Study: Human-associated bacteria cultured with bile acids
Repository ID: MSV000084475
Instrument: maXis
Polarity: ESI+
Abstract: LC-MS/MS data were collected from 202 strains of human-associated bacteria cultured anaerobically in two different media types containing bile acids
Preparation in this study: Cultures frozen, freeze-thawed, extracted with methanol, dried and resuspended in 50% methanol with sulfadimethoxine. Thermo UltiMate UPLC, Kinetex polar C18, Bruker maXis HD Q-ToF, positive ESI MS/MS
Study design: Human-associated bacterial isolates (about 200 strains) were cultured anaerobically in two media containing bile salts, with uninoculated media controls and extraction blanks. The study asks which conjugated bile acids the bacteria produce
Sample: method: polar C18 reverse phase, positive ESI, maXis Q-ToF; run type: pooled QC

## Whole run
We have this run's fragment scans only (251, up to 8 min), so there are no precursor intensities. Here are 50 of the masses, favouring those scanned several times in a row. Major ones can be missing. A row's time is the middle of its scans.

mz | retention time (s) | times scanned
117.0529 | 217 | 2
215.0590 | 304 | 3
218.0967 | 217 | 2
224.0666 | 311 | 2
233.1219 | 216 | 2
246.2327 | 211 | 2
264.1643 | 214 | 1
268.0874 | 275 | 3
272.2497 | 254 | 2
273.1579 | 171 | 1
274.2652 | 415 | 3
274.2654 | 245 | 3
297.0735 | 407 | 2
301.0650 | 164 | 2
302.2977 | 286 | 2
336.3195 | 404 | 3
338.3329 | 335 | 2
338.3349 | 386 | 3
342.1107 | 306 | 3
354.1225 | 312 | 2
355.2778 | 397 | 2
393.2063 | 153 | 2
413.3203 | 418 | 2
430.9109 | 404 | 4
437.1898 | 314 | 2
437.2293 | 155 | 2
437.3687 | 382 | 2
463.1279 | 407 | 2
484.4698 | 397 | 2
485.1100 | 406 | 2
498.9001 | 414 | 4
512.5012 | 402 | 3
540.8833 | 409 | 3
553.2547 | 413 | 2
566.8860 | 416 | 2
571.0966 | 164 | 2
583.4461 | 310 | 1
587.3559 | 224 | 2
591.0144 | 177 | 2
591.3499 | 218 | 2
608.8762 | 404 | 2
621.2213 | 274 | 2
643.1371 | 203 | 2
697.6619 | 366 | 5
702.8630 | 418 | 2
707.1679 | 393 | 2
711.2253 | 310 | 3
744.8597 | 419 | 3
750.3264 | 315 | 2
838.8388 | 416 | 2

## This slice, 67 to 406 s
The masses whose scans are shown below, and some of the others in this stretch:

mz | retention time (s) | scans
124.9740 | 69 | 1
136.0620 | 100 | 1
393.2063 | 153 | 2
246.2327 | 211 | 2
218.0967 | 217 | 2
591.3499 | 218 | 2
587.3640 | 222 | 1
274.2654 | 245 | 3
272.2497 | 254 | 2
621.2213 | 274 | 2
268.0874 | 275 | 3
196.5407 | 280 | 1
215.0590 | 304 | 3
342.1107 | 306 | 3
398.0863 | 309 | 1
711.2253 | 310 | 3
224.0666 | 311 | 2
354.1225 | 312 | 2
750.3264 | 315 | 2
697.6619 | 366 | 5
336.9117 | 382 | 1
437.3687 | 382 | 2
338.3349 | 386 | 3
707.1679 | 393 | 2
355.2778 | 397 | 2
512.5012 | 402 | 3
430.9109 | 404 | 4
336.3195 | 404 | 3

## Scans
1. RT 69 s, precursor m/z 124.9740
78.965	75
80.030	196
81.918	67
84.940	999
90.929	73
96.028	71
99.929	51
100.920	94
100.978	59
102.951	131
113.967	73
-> Reads as inorganic or metal-containing ion.

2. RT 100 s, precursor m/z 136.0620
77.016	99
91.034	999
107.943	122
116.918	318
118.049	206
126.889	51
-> Tentative composition C5H6N5+. Some main peaks are unassigned, so the spectrum may be mixed.

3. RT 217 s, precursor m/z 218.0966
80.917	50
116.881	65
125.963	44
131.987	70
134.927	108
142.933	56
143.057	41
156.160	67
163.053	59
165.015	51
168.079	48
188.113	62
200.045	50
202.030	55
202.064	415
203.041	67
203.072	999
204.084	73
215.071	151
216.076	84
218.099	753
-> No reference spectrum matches. Tentative formulas, best first: C16H12N+, score 0.49.

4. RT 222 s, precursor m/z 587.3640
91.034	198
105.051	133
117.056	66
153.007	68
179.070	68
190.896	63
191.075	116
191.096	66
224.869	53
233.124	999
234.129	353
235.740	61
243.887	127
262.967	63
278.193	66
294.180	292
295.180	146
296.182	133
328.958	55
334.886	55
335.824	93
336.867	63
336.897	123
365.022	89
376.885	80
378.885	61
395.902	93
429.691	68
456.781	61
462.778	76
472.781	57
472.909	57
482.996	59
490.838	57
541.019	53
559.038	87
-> Tentative composition C40H47N2O2+. A better scan would help confirm this. Some main peaks are unassigned, so the spectrum may be mixed.

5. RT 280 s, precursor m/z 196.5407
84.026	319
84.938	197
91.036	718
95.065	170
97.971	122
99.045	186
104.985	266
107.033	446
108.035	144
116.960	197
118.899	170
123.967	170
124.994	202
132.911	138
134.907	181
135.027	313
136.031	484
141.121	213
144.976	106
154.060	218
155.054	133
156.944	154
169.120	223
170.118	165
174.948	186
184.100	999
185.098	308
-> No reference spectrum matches. No confident formula.

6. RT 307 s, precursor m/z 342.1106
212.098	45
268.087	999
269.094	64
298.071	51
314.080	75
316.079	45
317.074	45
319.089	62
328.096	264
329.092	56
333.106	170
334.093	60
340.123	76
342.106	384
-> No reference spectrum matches. Tentative formulas, best first: C15H21NO6P+, score 0.17.

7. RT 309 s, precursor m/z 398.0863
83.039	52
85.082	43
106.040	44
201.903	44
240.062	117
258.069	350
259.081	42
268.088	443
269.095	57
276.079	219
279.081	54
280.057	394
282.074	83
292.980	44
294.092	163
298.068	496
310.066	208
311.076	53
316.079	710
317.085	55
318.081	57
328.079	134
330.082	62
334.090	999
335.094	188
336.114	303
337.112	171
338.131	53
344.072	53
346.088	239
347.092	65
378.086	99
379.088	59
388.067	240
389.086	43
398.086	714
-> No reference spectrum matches. Tentative formulas, best first: C21H17FNO4S+, score 0.42.

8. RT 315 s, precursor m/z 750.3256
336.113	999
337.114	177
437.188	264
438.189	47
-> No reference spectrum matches. Tentative formulas, best first: C44H48NO10+, score 0.13.

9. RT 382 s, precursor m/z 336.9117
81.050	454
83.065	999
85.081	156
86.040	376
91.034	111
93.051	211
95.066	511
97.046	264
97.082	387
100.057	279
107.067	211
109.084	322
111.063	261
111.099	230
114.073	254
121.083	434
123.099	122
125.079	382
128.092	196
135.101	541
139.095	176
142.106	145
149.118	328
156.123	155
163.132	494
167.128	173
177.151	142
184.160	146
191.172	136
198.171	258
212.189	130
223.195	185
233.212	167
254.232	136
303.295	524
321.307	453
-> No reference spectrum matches. No confident formula. Fragments with one fitting formula: 135.101 C6H15O3+.

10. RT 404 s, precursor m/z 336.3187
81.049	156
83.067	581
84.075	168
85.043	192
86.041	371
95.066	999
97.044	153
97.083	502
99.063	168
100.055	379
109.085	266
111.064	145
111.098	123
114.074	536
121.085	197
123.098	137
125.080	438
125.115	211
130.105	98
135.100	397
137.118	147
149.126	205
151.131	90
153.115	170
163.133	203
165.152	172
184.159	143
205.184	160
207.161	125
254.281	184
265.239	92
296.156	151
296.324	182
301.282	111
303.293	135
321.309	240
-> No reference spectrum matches. No confident formula. Mass differences fit H2O + NH3 to 301.282. Fragments with one fitting formula: 121.085 C5H13O3+.

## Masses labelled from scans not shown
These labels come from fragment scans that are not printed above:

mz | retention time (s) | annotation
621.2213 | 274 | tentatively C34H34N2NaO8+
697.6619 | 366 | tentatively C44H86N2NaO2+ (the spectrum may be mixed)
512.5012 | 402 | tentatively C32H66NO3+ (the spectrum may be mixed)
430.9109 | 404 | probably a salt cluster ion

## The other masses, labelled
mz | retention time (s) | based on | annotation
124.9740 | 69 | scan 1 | probably an inorganic or metal-containing ion
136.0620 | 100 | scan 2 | tentatively C5H6N5+ (the spectrum may be mixed)
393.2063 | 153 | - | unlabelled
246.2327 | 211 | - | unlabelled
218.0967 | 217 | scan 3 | unlabelled
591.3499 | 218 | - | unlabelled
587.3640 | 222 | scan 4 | tentatively C40H47N2O2+ (the spectrum may be mixed)
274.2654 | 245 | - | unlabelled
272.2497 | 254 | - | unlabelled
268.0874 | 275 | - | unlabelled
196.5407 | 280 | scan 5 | unlabelled
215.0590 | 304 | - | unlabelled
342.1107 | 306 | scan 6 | unlabelled
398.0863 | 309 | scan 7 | unlabelled
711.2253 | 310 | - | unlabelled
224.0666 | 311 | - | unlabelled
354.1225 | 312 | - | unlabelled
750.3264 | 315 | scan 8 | unlabelled
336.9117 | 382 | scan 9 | unlabelled
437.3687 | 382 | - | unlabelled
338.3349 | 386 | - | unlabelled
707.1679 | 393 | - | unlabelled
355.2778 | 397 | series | likely an ethoxylated polymer, one of a series with steps of C2H4O
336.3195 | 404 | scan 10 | unlabelled